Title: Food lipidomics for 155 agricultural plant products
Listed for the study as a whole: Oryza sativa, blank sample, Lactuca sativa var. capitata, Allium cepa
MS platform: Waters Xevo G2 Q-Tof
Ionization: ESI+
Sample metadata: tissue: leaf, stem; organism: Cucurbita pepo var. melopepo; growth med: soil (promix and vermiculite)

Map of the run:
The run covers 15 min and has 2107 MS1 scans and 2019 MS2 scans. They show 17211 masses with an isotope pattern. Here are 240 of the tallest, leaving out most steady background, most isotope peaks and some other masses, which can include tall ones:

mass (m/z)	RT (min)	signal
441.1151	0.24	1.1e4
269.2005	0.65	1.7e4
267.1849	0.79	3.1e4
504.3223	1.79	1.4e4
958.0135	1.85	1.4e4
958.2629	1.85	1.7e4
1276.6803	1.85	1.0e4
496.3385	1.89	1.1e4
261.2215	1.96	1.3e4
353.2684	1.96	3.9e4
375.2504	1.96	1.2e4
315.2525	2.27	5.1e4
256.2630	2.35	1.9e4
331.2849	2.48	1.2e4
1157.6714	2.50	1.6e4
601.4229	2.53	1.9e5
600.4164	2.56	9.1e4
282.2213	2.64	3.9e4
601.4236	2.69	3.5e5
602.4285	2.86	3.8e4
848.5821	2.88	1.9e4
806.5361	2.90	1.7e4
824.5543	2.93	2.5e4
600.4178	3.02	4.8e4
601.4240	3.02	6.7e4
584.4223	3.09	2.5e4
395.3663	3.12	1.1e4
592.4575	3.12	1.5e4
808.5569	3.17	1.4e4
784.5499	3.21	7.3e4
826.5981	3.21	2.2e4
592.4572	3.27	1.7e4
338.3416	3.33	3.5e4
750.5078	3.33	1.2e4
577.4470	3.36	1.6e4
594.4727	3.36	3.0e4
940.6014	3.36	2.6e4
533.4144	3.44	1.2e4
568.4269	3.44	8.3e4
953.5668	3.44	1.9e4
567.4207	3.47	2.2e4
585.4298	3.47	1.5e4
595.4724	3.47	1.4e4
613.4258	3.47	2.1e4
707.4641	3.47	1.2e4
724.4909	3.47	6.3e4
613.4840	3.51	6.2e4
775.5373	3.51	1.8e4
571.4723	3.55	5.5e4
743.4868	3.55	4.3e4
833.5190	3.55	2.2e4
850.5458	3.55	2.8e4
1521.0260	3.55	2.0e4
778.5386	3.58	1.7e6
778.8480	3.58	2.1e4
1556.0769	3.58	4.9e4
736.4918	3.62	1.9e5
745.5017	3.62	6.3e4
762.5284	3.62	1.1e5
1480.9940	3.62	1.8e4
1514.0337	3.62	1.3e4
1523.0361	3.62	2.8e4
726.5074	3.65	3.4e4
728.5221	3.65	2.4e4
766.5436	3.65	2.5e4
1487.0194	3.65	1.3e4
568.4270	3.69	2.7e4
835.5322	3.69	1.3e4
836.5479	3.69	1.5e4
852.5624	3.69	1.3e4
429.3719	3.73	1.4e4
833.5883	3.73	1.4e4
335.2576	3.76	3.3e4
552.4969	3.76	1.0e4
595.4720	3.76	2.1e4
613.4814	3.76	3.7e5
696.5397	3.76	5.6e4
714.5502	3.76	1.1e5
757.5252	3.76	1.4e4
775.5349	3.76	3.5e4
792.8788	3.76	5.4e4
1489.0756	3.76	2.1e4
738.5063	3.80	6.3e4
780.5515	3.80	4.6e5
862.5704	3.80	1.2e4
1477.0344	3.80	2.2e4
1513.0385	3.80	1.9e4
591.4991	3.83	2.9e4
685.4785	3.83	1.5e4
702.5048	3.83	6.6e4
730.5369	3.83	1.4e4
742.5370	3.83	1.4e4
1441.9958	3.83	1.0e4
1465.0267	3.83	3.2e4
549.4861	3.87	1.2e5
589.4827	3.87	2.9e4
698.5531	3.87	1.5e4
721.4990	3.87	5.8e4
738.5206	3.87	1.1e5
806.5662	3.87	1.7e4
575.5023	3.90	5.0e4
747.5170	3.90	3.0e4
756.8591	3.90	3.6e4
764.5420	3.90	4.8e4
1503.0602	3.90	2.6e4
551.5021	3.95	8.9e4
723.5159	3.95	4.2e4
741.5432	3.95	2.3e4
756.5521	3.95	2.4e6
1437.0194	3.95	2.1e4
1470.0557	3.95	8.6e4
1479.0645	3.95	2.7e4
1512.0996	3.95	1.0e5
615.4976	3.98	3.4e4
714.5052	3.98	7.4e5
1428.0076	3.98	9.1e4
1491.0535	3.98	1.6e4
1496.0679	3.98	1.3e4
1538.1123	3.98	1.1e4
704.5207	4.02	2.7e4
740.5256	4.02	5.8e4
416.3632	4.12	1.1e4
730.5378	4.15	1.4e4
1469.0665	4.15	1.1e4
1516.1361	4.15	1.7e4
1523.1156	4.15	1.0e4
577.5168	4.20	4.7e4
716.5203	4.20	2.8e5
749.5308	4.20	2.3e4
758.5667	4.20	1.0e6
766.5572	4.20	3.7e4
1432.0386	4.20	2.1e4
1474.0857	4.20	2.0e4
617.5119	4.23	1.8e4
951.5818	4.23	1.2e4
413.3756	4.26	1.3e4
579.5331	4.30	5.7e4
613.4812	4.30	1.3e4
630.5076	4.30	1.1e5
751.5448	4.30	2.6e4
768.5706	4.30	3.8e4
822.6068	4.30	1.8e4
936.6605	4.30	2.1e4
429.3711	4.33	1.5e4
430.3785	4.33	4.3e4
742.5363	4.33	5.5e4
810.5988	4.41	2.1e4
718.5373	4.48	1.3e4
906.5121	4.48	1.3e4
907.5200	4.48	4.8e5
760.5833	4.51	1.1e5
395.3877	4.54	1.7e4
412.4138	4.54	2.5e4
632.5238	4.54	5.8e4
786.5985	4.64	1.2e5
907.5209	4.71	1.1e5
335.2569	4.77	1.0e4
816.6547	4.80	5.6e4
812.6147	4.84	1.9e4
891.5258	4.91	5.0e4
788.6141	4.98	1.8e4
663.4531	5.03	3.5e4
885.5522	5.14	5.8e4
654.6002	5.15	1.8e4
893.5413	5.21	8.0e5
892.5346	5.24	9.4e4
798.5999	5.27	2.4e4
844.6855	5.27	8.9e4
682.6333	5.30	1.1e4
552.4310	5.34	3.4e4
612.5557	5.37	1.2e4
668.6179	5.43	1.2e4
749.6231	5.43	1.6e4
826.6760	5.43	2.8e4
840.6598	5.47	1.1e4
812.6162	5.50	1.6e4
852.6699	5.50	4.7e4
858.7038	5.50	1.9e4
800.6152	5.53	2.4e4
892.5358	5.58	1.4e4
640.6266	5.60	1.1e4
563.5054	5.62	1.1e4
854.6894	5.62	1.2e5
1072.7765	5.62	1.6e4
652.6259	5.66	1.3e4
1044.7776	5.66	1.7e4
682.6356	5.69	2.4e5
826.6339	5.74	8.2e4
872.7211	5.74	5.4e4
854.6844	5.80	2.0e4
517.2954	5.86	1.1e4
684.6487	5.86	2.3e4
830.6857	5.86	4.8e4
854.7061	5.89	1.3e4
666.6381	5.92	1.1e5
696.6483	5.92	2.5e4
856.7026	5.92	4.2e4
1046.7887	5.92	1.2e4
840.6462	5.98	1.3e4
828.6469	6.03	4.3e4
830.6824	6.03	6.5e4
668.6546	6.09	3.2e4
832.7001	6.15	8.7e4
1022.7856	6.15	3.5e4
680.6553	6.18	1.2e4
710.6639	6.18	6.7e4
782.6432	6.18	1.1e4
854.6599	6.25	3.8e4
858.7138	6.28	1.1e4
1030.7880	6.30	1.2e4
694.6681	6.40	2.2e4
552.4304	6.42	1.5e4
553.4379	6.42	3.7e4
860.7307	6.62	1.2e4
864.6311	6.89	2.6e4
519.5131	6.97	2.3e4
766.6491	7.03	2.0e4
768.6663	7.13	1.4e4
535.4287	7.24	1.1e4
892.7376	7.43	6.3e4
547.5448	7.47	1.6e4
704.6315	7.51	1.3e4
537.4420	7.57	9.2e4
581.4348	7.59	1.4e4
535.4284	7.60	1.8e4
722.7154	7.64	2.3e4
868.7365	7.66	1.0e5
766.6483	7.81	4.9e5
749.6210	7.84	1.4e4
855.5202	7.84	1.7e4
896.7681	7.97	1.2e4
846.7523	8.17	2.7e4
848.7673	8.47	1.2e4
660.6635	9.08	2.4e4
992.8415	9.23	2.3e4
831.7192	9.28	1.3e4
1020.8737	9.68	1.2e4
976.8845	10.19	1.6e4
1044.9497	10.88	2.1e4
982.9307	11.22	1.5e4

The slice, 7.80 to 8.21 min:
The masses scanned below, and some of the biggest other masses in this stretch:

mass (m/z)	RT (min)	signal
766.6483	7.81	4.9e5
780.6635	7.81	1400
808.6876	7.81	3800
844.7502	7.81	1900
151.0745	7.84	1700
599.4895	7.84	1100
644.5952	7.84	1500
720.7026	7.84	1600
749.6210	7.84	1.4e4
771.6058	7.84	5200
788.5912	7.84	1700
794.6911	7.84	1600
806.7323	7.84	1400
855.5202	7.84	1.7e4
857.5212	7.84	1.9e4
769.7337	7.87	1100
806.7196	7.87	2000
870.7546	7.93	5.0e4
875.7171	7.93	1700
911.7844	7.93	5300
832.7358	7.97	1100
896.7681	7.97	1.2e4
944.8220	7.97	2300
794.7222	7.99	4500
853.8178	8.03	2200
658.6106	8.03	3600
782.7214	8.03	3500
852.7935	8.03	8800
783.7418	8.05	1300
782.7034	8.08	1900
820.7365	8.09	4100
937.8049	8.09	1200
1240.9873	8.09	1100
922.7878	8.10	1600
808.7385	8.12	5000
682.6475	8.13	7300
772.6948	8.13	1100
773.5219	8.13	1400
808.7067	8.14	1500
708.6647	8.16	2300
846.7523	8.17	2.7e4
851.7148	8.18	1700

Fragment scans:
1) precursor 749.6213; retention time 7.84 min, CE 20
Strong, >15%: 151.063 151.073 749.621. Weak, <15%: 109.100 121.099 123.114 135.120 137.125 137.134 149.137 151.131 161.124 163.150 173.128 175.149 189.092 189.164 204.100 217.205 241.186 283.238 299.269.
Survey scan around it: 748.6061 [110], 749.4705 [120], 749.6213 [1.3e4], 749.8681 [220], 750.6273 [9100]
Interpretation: Best ion formula, uncertain: C53H81O2+. This ion alone may not settle the call. Much of the strong signal is not assigned to this ion.

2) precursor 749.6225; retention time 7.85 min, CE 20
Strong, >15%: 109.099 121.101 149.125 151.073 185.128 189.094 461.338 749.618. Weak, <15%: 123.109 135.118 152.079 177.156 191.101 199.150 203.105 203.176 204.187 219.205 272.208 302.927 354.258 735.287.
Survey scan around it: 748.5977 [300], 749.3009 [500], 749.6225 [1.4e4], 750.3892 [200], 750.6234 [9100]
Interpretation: Best ion formula, uncertain: C53H81O2+. This ion alone may not settle the call.

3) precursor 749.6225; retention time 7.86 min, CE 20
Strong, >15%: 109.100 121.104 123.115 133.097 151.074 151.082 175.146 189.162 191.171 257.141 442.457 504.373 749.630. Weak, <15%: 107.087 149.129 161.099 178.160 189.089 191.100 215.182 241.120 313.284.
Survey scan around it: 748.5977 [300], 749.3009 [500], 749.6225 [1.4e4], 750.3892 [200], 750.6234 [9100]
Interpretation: Best ion formula, uncertain: C53H81O2+. This ion alone may not settle the call.

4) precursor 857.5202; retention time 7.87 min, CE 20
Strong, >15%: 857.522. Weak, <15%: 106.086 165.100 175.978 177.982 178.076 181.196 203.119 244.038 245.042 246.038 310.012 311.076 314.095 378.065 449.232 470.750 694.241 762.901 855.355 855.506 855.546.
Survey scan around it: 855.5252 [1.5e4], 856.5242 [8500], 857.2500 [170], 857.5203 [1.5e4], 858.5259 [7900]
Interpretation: Low-mass fragments fit 106.086 C4H12NO2+.

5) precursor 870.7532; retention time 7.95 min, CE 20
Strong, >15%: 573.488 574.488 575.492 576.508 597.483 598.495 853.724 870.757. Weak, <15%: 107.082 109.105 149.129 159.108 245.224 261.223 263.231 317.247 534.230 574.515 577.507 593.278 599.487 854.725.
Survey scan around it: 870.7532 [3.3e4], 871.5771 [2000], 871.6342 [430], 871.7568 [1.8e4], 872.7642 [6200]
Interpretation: Ion formula C55H100NO6+; adduct and structure open. Confidence 0.99. Class: Glycerolipids.
Peak assignments: 870.757 = C55H100NO6+ (precursor); 853.724 = C55H97O6+; 597.483 = C39H65O4+; 574.515 = C37H68NO3+; 573.488 = C37H65O4+; 317.247 = C21H33O2+; 261.223 = C18H29O+

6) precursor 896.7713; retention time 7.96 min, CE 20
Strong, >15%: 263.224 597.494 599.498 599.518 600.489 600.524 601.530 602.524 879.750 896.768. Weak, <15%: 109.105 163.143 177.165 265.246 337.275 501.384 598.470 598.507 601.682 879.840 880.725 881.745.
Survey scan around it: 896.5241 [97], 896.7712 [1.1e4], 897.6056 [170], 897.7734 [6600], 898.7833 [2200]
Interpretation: Ion formula C57H102NO6+; adduct and structure open. Confidence 0.94. Class: Glycerolipids.
Peak assignments: 896.768 = C57H102NO6+ (precursor); 879.750 = C57H99O6+; 600.524 = C35H70NO6+; 599.518 = C36H71O6+; 599.498 = C39H67O4+; 598.507 = C35H68NO6+; 597.494 = C39H65O4+; 337.275 = C21H37O3+; 177.165 = C13H21+

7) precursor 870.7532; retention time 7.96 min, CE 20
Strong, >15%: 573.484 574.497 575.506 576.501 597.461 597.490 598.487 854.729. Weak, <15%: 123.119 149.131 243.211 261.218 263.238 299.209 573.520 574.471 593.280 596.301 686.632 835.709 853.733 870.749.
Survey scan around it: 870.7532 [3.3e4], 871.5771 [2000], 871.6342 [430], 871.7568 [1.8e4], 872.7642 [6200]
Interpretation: Ion formula C55H100NO6+; adduct and structure open. Confidence 0.99. Class: Glycerolipids.
Peak assignments: 870.749 = C55H100NO6+ (precursor); 854.729 = C54H96NO6+; 853.733 = C55H97O6+; 686.632 = C41H84NO6+; 598.487 = C38H64NO4+; 597.490 = C39H65O4+; 576.501 = C36H66NO4+; 575.506 = C37H67O4+; 573.520 = C38H69O3+; 573.484 = C37H65O4+; 263.238 = C18H31O+; 243.211 = C18H27+; 149.131 = C11H17+

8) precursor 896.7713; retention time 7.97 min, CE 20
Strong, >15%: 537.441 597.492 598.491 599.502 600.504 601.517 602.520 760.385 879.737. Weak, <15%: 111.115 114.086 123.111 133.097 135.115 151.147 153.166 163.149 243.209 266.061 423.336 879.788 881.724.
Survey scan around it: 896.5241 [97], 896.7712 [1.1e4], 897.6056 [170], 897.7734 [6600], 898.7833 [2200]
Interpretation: Ion formula C57H102NO6+; adduct and structure open. Confidence 1.00. Class: Glycerolipids.
Peak assignments: 879.737 = C57H99O6+; 602.520 = C38H68NO4+; 601.517 = C39H69O4+; 599.502 = C39H67O4+; 597.492 = C39H65O4+; 243.209 = C18H27+; 163.149 = C12H19+; 151.147 = C11H19+; 111.115 = C8H15+

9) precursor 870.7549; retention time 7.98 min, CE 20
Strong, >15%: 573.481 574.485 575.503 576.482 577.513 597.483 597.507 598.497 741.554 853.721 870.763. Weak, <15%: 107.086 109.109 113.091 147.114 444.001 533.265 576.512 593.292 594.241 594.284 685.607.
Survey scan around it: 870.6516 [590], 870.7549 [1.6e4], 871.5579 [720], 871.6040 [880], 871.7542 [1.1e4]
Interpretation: Level 3: TG 52:5 | C55H96O6 | [M+NH4]+. Only the total of carbons and double bonds is known.
Peak assignments: 870.763 = C55H100NO6+ (precursor); 853.721 = C55H97O6+; 685.607 = C45H81O4+; 597.507 = C36H69O6+; 597.483 = C39H65O4+; 577.513 = C37H69O4+; 575.503 = C37H67O4+; 573.481 = C37H65O4+; 107.086 = C8H11+

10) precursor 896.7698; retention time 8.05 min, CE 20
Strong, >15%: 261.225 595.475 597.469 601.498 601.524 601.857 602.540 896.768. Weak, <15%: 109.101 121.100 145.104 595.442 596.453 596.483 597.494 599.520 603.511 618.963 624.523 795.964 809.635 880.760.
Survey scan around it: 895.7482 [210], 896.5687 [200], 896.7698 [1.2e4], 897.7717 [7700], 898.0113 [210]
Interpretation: Ion formula C57H102NO6+; adduct and structure open. Confidence 0.94. Class: Glycerolipids.
Peak assignments: 896.768 = C57H102NO6+ (precursor); 624.523 = C37H70NO6+; 602.540 = C35H72NO6+; 601.524 = C39H69O4+; 599.520 = C36H71O6+; 596.483 = C35H66NO6+; 595.475 = C39H63O4+; 109.101 = C8H13+

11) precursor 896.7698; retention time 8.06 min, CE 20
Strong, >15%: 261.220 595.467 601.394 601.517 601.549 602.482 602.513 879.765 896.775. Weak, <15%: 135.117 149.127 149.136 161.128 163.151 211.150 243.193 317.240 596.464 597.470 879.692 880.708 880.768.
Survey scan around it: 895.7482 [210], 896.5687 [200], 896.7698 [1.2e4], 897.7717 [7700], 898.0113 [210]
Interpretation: Ion formula C57H102NO6+; adduct and structure open. Confidence 0.96. Class: Glycerolipids.
Peak assignments: 896.775 = C57H102NO6+ (precursor); 602.513 = C38H68NO4+; 602.482 = C37H64NO5+; 601.549 = C40H73O3+; 601.517 = C39H69O4+; 596.464 = C38H62NO4+; 595.467 = C39H63O4+; 261.220 = C18H29O+; 243.193 = C14H27O3+; 211.150 = C16H19+; 135.117 = C10H15+

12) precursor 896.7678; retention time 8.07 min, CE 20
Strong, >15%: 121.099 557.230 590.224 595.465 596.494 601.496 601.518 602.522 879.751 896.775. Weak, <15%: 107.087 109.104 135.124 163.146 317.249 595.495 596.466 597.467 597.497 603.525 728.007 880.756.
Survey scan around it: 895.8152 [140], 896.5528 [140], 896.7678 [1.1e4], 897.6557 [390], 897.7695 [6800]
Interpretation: Ion formula C57H102NO6+; adduct and structure open. Confidence 0.97. Class: Glycerolipids.
Peak assignments: 896.775 = C57H102NO6+ (precursor); 879.751 = C57H99O6+; 601.518 = C39H69O4+; 596.494 = C35H66NO6+; 595.495 = C36H67O6+; 317.249 = C21H33O2+

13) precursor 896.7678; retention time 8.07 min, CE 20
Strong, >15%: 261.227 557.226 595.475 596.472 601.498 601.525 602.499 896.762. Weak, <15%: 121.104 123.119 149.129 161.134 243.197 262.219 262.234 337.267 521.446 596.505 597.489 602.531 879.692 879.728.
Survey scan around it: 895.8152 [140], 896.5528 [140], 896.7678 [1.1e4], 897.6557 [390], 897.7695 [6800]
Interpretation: Ion formula C57H102NO6+; adduct and structure open. Confidence 0.97. Class: Glycerolipids.
Peak assignments: 896.762 = C57H102NO6+ (precursor); 601.525 = C39H69O4+; 597.489 = C39H65O4+; 596.505 = C39H66NO3+; 596.472 = C38H62NO4+; 595.475 = C39H63O4+; 262.219 = C17H28NO+; 243.197 = C14H27O3+; 161.134 = C12H17+

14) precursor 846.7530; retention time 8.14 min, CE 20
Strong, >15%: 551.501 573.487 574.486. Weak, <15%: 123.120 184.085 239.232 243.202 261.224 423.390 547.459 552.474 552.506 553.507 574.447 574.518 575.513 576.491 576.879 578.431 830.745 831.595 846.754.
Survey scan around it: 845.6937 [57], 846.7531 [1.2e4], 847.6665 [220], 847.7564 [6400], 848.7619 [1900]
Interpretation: Ion formula C53H100NO6+; adduct and structure open. Confidence 0.99. Class: Glycerolipids.
Peak assignments: 846.754 = C53H100NO6+ (precursor); 574.518 = C37H68NO3+; 574.486 = C36H64NO4+; 573.487 = C37H65O4+; 551.501 = C35H67O4+

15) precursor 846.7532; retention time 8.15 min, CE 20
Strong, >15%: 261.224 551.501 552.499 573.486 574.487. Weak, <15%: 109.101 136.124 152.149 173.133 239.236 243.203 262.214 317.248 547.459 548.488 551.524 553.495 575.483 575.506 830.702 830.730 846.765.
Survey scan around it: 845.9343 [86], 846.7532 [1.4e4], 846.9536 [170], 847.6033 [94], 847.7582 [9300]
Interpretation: Ion formula C53H100NO6+; adduct and structure open. Confidence 1.00. Class: Glycerolipids.
Peak assignments: 575.506 = C37H67O4+; 573.486 = C37H65O4+; 552.499 = C34H66NO4+; 551.501 = C35H67O4+; 261.224 = C18H29O+; 109.101 = C8H13+

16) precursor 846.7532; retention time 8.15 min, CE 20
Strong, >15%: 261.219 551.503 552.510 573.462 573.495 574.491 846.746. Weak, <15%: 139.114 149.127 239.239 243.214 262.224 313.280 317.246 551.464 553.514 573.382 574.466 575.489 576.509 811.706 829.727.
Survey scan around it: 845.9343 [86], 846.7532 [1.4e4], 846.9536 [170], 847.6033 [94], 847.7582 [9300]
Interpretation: Ion formula C53H100NO6+; adduct and structure open. Confidence 1.00. Class: Glycerolipids.
Peak assignments: 846.746 = C53H100NO6+ (precursor); 829.727 = C53H97O6+; 551.503 = C35H67O4+; 551.464 = C34H63O5+; 261.219 = C18H29O+

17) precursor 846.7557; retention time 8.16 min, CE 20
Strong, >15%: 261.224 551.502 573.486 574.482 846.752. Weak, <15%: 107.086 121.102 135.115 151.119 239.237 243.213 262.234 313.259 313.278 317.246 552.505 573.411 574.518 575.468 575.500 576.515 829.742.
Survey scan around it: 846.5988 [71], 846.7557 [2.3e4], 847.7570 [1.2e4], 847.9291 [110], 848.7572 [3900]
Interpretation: Ion formula C53H100NO6+; adduct and structure open. Confidence 1.00. Class: Glycerolipids.
Peak assignments: 846.752 = C53H100NO6+ (precursor); 575.500 = C37H67O4+; 574.518 = C37H68NO3+; 574.482 = C36H64NO4+; 573.486 = C37H65O4+; 551.502 = C35H67O4+; 261.224 = C18H29O+; 243.213 = C18H27+; 239.237 = C16H31O+

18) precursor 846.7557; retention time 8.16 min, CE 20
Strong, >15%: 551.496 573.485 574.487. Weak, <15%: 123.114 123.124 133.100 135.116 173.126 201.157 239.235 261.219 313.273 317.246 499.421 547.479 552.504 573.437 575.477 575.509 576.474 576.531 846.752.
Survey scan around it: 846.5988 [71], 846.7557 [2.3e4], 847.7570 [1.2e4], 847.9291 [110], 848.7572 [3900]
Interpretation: Ion formula C53H100NO6+; adduct and structure open. Confidence 1.00. Class: Glycerolipids.
Peak assignments: 846.752 = C53H100NO6+ (precursor); 576.531 = C37H70NO3+; 573.485 = C37H65O4+; 552.504 = C34H66NO4+; 317.246 = C21H33O2+; 313.273 = C19H37O3+; 261.219 = C18H29O+; 239.235 = C16H31O+; 135.116 = C10H15+

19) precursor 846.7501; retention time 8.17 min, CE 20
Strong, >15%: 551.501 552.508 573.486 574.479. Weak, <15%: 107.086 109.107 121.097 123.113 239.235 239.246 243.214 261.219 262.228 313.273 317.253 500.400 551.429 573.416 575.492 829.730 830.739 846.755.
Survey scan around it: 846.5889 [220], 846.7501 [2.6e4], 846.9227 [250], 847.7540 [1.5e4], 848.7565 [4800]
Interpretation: Ion formula C53H100NO6+; adduct and structure open. Confidence 1.00. Class: Glycerolipids.
Peak assignments: 846.755 = C53H100NO6+ (precursor); 574.479 = C36H64NO4+; 573.486 = C37H65O4+; 551.501 = C35H67O4+; 313.273 = C19H37O3+; 261.219 = C18H29O+; 239.235 = C16H31O+

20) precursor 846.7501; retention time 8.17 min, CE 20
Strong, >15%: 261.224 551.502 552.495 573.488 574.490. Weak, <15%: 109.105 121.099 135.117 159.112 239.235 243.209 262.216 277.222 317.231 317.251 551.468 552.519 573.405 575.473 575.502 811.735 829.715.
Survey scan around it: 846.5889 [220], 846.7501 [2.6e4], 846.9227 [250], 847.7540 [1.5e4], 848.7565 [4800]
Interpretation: Level 3: TG 50:3 | C53H96O6 | [M+NH4]+.
Peak assignments: 575.473 = C36H63O5+; 573.488 = C37H65O4+; 552.495 = C34H66NO4+; 551.502 = C35H67O4+; 551.468 = C34H63O5+; 261.224 = C18H29O+

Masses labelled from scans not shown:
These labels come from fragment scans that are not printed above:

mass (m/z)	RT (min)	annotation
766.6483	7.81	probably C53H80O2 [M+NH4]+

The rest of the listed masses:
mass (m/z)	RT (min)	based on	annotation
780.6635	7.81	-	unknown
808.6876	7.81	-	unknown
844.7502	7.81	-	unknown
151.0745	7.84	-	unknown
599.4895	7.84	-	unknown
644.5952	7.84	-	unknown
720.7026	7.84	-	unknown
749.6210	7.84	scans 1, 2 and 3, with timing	probably [M+H]+ of the molecule that gives 766.6483 (C53H80O2)
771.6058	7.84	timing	probably [M+Na]+ of the molecule that gives 766.6483 (C53H80O2)
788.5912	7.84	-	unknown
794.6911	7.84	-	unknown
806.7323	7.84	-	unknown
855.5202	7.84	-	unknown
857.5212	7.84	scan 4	unknown
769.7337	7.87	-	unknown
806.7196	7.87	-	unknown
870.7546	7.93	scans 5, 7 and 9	TG 52:5, C55H96O6 [M+NH4]+
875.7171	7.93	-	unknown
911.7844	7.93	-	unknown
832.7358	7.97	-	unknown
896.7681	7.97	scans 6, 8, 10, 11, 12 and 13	C57H102NO6+
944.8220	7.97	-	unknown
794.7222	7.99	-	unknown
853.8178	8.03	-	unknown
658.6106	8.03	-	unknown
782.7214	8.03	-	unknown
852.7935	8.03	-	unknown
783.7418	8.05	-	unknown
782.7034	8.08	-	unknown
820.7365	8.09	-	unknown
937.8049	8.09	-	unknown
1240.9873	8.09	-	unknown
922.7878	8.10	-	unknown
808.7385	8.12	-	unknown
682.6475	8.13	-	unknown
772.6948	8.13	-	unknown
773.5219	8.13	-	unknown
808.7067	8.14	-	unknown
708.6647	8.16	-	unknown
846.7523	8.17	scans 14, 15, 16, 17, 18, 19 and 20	TG 50:3, C53H96O6 [M+NH4]+
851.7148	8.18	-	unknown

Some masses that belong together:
- At 7.81 min, 3 masses probably come from one molecule, C53H80O2: 766.6483 [M+NH4]+, 749.6210 [M+H]+ and 771.6058 [M+Na]+.